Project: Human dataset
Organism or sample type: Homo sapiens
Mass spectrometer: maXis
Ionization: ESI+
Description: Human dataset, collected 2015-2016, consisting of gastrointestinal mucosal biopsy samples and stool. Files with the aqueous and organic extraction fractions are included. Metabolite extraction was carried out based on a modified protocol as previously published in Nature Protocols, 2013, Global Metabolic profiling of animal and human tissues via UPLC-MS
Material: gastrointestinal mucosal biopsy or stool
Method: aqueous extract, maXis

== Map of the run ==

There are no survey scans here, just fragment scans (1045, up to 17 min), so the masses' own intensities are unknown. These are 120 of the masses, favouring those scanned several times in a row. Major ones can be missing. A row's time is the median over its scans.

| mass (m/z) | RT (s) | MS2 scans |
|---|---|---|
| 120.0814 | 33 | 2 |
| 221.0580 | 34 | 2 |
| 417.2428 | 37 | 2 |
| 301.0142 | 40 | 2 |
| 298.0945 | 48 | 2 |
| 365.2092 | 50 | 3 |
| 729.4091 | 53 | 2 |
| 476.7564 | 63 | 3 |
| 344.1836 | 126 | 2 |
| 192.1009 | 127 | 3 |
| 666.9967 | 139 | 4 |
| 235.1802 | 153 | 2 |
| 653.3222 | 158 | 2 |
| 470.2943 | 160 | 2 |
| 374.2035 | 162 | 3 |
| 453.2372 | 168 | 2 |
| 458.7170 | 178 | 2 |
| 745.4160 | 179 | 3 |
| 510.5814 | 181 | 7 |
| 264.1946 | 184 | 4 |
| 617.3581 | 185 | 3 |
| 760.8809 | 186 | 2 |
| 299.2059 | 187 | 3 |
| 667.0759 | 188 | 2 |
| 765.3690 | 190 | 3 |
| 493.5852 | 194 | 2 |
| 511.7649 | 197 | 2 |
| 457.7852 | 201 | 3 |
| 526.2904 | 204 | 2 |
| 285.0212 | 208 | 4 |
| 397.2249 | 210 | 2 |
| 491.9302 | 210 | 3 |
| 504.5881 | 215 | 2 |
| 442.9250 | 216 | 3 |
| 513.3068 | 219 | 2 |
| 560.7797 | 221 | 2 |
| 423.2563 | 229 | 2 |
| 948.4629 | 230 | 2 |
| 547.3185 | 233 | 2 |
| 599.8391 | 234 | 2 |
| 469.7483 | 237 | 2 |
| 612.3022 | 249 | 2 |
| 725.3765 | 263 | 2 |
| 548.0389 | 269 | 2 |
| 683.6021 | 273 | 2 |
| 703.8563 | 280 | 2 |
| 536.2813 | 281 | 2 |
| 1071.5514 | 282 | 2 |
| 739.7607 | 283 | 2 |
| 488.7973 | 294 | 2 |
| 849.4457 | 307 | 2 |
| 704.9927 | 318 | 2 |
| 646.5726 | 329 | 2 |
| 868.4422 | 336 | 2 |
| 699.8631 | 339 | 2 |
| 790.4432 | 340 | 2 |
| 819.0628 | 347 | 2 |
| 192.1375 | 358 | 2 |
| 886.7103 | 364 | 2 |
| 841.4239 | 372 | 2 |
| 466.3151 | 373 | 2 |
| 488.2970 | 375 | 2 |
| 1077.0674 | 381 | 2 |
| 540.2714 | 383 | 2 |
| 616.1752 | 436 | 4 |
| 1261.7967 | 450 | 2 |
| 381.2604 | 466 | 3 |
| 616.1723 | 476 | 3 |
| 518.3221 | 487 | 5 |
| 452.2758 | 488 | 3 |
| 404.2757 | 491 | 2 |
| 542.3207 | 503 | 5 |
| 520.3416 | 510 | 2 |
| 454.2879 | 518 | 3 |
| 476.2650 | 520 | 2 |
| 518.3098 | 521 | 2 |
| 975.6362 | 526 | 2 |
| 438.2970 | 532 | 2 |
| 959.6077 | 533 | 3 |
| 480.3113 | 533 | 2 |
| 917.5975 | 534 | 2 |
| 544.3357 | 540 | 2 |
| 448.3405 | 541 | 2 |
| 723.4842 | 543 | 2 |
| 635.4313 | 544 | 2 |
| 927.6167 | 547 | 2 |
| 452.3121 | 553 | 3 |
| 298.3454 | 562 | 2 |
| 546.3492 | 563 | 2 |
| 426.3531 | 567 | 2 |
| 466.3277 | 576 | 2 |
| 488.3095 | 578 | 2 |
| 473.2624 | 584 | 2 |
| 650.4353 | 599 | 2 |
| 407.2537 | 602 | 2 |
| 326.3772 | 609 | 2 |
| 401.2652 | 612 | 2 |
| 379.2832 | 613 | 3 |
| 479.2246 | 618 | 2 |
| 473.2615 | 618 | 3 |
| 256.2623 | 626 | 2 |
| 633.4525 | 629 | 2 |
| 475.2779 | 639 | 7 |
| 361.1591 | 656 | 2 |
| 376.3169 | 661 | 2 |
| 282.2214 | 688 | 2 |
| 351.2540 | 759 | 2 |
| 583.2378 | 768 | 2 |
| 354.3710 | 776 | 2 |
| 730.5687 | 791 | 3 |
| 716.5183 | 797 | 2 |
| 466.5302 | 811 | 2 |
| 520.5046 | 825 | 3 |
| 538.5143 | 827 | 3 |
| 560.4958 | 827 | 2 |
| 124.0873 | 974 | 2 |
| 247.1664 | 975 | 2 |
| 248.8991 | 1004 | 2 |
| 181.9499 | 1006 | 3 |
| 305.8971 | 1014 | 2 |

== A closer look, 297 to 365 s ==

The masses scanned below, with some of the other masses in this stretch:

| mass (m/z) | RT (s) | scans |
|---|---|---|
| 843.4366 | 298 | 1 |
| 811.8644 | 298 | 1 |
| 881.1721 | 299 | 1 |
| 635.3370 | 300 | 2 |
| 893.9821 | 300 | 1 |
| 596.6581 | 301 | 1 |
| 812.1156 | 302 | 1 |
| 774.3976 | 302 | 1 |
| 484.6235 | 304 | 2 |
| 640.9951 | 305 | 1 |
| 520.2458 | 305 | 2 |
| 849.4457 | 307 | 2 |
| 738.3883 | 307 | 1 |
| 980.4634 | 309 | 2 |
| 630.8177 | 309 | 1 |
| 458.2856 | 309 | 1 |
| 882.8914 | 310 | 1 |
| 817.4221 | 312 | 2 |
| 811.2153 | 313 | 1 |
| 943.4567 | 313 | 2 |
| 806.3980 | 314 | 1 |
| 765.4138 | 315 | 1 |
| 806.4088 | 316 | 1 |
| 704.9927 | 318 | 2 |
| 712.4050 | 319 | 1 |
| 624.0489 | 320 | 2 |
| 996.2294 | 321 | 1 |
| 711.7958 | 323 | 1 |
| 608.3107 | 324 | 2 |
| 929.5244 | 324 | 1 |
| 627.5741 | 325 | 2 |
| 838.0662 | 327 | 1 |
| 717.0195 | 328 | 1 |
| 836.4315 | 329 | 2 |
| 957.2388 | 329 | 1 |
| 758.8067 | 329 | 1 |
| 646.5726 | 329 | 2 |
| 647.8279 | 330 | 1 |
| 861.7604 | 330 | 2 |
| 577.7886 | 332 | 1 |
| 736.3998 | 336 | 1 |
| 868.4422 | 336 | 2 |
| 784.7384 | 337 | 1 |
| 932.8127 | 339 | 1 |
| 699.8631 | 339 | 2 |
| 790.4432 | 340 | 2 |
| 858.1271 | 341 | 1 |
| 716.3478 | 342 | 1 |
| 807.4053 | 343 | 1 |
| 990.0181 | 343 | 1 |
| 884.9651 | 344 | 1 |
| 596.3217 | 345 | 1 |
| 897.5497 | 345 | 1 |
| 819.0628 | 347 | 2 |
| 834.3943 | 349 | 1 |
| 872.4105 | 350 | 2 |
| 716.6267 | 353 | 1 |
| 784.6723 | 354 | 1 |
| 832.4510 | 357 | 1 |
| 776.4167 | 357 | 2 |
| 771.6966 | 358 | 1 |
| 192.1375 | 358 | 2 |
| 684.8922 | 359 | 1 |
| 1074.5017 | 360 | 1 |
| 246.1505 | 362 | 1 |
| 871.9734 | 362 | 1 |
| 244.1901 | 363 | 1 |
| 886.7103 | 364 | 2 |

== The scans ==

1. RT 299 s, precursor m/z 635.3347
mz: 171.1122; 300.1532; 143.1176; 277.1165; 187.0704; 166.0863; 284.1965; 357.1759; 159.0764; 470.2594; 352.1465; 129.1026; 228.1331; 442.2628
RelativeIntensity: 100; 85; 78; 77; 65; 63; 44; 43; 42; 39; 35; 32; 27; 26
Likely formula C30H46N6O9 ([M+H]+, ion C30H47N6O9+). (p = 0.98).
Peaks:
  143.1176 C7H15N2O+
  159.0764 C6H11N2O3+
  166.0863 C9H12NO2+
  171.1122 C8H15N2O2+
  228.1331 C10H18N3O3+
  284.1965 C14H26N3O3+

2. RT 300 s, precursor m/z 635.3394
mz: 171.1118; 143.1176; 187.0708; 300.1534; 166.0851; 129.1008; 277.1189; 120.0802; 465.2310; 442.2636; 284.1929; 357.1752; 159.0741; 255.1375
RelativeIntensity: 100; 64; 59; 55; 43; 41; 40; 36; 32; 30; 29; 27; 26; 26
Likely formula C30H46N6O9 ([M+H]+, ion C30H47N6O9+). (p = 0.96).
Peaks:
  143.1176 C7H15N2O+
  166.0851 C9H12NO2+
  171.1118 C8H15N2O2+

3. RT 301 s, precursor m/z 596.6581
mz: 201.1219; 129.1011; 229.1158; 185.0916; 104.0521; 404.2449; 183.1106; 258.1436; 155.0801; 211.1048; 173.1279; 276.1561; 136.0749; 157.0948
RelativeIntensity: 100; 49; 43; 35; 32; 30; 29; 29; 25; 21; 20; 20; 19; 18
Unassigned.

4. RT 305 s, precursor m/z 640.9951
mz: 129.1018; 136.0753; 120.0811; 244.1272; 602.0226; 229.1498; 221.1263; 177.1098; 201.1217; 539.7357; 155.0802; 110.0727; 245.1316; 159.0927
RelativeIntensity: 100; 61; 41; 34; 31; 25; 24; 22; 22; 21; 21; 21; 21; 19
Not annotated.

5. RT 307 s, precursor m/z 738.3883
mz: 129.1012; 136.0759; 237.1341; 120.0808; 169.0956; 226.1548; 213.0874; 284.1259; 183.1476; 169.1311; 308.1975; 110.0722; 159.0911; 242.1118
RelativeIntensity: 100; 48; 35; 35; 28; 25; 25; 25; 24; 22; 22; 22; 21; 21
No annotation.

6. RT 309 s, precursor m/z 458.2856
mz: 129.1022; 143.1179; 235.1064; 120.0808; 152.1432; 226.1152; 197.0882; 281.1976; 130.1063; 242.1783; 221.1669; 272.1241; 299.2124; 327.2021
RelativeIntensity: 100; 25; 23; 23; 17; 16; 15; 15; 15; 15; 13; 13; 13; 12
Tentative formulas, best first: C22H40N3O7+, score 0.10.

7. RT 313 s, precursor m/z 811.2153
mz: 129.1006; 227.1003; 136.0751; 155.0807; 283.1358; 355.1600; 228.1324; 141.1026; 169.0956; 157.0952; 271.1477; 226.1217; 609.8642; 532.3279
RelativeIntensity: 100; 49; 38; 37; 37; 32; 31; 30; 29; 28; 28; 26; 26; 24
Unknown.

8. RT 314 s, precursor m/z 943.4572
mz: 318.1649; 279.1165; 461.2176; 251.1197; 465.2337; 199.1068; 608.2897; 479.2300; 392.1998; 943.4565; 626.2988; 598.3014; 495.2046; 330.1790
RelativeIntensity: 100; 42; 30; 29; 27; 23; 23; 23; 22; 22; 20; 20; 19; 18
Ion formula probably C45H67N8O12S+. (p = 0.62)

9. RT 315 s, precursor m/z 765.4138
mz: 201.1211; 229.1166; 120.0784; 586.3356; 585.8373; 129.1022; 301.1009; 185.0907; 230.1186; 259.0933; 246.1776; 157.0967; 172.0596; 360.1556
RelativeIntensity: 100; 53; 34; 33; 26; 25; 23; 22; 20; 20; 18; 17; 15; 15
Unassigned.

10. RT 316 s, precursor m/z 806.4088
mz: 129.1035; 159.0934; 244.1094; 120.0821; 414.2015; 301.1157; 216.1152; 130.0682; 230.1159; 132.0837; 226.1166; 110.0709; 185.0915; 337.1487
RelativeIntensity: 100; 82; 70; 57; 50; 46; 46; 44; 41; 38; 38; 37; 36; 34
Not annotated.

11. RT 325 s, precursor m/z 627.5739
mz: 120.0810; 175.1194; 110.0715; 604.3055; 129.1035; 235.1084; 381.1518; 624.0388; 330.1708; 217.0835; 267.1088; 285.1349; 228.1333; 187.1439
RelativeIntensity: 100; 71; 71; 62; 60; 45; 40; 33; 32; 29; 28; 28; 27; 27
Not annotated.

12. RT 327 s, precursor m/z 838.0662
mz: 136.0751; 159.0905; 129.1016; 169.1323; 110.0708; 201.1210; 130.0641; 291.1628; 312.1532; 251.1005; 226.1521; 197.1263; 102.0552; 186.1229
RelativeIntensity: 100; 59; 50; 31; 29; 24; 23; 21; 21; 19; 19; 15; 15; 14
Fragments with one fitting formula: 102.0552 C4H8NO2+.

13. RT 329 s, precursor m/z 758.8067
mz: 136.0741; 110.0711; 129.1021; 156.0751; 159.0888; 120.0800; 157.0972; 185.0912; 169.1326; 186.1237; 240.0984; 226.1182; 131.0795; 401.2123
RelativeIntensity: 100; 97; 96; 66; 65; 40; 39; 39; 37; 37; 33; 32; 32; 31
Fragments with one fitting formula: 131.0795 C5H11N2O2+.

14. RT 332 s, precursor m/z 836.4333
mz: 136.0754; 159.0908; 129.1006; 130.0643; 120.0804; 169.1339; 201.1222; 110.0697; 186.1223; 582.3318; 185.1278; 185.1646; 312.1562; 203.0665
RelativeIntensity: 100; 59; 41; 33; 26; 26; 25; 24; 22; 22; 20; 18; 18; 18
Ion formula probably C46H58N7O8+. (p = 0.52).
Peaks:
  110.0697 C5H8N3+
  130.0643 C9H8N+
  136.0754 C8H10NO+
  159.0908 C10H11N2+
  169.1339 C9H17N2O+
  185.1278 C9H17N2O2+
  185.1646 C10H21N2O+
  186.1223 C8H16N3O2+
  201.1222 C9H17N2O3+

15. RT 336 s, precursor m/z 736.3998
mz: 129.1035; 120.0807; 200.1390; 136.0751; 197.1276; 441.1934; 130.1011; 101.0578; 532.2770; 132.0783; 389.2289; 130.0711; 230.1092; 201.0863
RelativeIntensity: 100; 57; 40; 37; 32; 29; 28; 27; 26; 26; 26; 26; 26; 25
Unassigned.

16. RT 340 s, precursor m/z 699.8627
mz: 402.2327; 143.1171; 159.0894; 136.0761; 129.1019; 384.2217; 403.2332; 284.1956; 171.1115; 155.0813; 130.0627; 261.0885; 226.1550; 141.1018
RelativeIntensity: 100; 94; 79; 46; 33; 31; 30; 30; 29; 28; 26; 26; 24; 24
Unassigned.

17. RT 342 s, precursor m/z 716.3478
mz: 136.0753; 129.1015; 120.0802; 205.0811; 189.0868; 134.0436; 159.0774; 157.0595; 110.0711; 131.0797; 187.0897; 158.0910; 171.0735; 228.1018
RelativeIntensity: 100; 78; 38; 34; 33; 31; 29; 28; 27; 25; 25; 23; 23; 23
Fragments with one fitting formula: 131.0797 C5H11N2O2+.

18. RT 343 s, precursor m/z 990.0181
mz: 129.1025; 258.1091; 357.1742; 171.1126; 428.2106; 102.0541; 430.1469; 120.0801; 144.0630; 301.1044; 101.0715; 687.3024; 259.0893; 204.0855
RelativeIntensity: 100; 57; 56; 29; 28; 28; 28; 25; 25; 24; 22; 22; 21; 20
Fragments with one fitting formula: 102.0541 C4H8NO2+, 101.0715 C4H9N2O+.

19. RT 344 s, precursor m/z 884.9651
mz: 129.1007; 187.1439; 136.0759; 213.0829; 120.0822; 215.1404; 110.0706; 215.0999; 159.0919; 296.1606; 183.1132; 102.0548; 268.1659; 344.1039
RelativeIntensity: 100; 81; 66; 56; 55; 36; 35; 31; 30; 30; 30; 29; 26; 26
Fragments with one fitting formula: 102.0548 C4H8NO2+.

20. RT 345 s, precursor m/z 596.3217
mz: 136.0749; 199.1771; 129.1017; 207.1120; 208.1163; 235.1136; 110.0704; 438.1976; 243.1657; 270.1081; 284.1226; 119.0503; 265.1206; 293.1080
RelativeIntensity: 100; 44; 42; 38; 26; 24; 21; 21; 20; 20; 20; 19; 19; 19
Unknown.

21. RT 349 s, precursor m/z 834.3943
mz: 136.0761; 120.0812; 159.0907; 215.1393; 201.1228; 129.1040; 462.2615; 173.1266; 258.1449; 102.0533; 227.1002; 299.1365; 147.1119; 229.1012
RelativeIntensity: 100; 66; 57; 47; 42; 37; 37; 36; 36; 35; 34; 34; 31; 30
Fragments with one fitting formula: 102.0533 C4H8NO2+.

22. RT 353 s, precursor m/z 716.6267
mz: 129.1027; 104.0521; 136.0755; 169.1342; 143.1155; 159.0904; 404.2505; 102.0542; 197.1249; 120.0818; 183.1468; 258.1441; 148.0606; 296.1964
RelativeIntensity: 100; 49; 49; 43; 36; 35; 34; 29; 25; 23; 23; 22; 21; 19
Fragments with one fitting formula: 102.0542 C4H8NO2+.

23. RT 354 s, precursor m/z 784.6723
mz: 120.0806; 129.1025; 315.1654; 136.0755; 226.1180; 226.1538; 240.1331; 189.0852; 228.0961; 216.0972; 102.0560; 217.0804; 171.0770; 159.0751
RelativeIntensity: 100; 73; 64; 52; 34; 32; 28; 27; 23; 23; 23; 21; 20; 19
Fragments with one fitting formula: 102.0560 C4H8NO2+.

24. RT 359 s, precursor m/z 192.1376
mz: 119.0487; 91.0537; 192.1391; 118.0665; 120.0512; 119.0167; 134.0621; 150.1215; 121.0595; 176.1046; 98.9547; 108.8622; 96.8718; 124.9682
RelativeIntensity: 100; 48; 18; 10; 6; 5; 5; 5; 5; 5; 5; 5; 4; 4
Composition C12H18NO+; not identified further. (p = 0.98). Class: Benzene and substituted derivatives. This scan alone may not settle the call.
Peaks:
  91.0537 C7H7+ (loss of C5H11NO)
  118.0665 C8H8N+ (loss of C4H10O)
  119.0487 C8H7O+ (loss of C4H11N)
  176.1046 C11H14NO+ (loss of CH4)
  192.1391 C12H18NO+ precursor

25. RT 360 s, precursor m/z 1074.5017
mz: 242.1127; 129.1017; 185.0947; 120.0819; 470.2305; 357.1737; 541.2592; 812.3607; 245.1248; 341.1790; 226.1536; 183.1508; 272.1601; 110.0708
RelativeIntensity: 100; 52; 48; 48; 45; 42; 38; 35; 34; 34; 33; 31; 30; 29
Ion formula probably C52H86KNNaO14S2+. This ion alone may not settle the call. (p = 0.89)

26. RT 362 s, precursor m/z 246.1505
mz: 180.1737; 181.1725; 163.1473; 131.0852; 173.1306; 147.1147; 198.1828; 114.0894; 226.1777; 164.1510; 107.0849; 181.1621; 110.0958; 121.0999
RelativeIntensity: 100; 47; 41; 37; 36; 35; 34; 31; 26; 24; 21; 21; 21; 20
Ion formula probably C12H24NO2S+. This scan alone may not settle the call. (p = 0.80).
Peaks:
  107.0849 C8H11+
  110.0958 C7H12N+ (loss of C5H12O2S)
  114.0894 C6H12NO+ (loss of C6H12OS)
  121.0999 C9H13+
  131.0852 C10H11+
  147.1147 C11H15+
  163.1473 C12H19+
  180.1737 C12H22N+ (loss of H2O2S)
  198.1828 C12H24NO+ (loss of OS)

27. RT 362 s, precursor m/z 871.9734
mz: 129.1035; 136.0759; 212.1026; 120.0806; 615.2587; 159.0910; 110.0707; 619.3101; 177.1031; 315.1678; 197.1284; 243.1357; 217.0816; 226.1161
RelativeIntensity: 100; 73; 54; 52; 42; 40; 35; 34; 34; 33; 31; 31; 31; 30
Not annotated.

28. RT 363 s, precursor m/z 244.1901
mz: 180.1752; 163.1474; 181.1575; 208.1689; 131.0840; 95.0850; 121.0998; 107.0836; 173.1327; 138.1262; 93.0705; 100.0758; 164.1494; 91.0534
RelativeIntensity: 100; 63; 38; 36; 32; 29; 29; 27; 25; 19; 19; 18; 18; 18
Likely formula C13H25NO3 ([M+H]+, ion C13H26NO3+). (p = 0.99). Class: Fatty Acyls.
Ranked candidates for C13H25NO3 [M+H]+:
  20% 13-amino-13-oxotridecanoic acid, NC(=O)CCCCCCCCCCCC(=O)O (in silico)
  80% something else
Peaks:
  91.0534 C7H7+
  93.0705 C7H9+
  95.0850 C7H11+ (loss of C6H15NO3)
  100.0758 C5H10NO+ (loss of C8H16O2)
  107.0836 C8H11+
  121.0998 C9H13+
  131.0840 C10H11+
  138.1262 C9H16N+ (loss of C4H10O3)
  163.1474 C12H19+
  173.1327 C13H17+
  180.1752 C12H22N+ (loss of CH2O2 + H2O)
  181.1575 C12H21O+ (loss of CH5NO2)
  208.1689 C13H22NO+ (loss of 2 H2O)

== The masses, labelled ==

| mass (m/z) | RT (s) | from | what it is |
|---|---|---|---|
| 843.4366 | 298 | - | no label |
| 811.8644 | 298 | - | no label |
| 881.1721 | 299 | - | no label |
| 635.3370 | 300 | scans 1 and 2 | probably C30H46N6O9 [M+H]+ |
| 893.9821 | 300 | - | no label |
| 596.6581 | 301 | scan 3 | no label |
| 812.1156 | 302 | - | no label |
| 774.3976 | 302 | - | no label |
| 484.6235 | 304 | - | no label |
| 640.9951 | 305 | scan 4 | no label |
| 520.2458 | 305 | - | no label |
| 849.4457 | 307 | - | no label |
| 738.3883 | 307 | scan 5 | no label |
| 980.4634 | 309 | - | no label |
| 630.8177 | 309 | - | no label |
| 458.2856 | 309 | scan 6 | no label |
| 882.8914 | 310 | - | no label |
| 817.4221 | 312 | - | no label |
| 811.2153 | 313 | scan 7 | no label |
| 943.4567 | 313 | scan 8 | tentatively C45H67N8O12S+ |
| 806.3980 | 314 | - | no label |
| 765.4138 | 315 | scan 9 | no label |
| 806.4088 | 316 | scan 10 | no label |
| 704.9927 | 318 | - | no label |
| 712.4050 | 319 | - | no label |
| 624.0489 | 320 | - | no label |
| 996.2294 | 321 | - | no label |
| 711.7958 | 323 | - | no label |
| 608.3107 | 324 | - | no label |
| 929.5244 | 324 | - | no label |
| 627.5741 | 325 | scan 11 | no label |
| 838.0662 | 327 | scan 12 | no label |
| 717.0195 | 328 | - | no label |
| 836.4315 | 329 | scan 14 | tentatively C46H58N7O8+ |
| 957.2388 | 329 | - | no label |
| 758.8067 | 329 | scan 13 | no label |
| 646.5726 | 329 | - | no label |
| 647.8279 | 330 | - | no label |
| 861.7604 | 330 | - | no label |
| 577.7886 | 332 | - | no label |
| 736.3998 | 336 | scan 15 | no label |
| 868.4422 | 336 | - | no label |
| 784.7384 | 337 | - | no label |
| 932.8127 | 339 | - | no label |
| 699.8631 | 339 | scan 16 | no label |
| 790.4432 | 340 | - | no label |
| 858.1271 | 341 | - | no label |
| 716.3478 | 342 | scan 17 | no label |
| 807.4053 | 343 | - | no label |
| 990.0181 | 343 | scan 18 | no label |
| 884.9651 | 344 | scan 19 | no label |
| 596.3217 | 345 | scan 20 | no label |
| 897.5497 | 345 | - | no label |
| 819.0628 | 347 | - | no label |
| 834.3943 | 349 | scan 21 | no label |
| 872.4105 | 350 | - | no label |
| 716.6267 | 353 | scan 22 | no label |
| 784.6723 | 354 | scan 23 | no label |
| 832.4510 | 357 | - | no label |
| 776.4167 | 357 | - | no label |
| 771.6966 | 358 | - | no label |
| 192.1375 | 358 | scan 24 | probably C12H18NO+ |
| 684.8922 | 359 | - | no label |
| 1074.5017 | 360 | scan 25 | tentatively C52H86KNNaO14S2+ |
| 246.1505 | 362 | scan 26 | tentatively C12H24NO2S+ |
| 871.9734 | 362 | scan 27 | no label |
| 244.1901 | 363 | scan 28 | probably C13H25NO3 [M+H]+ |
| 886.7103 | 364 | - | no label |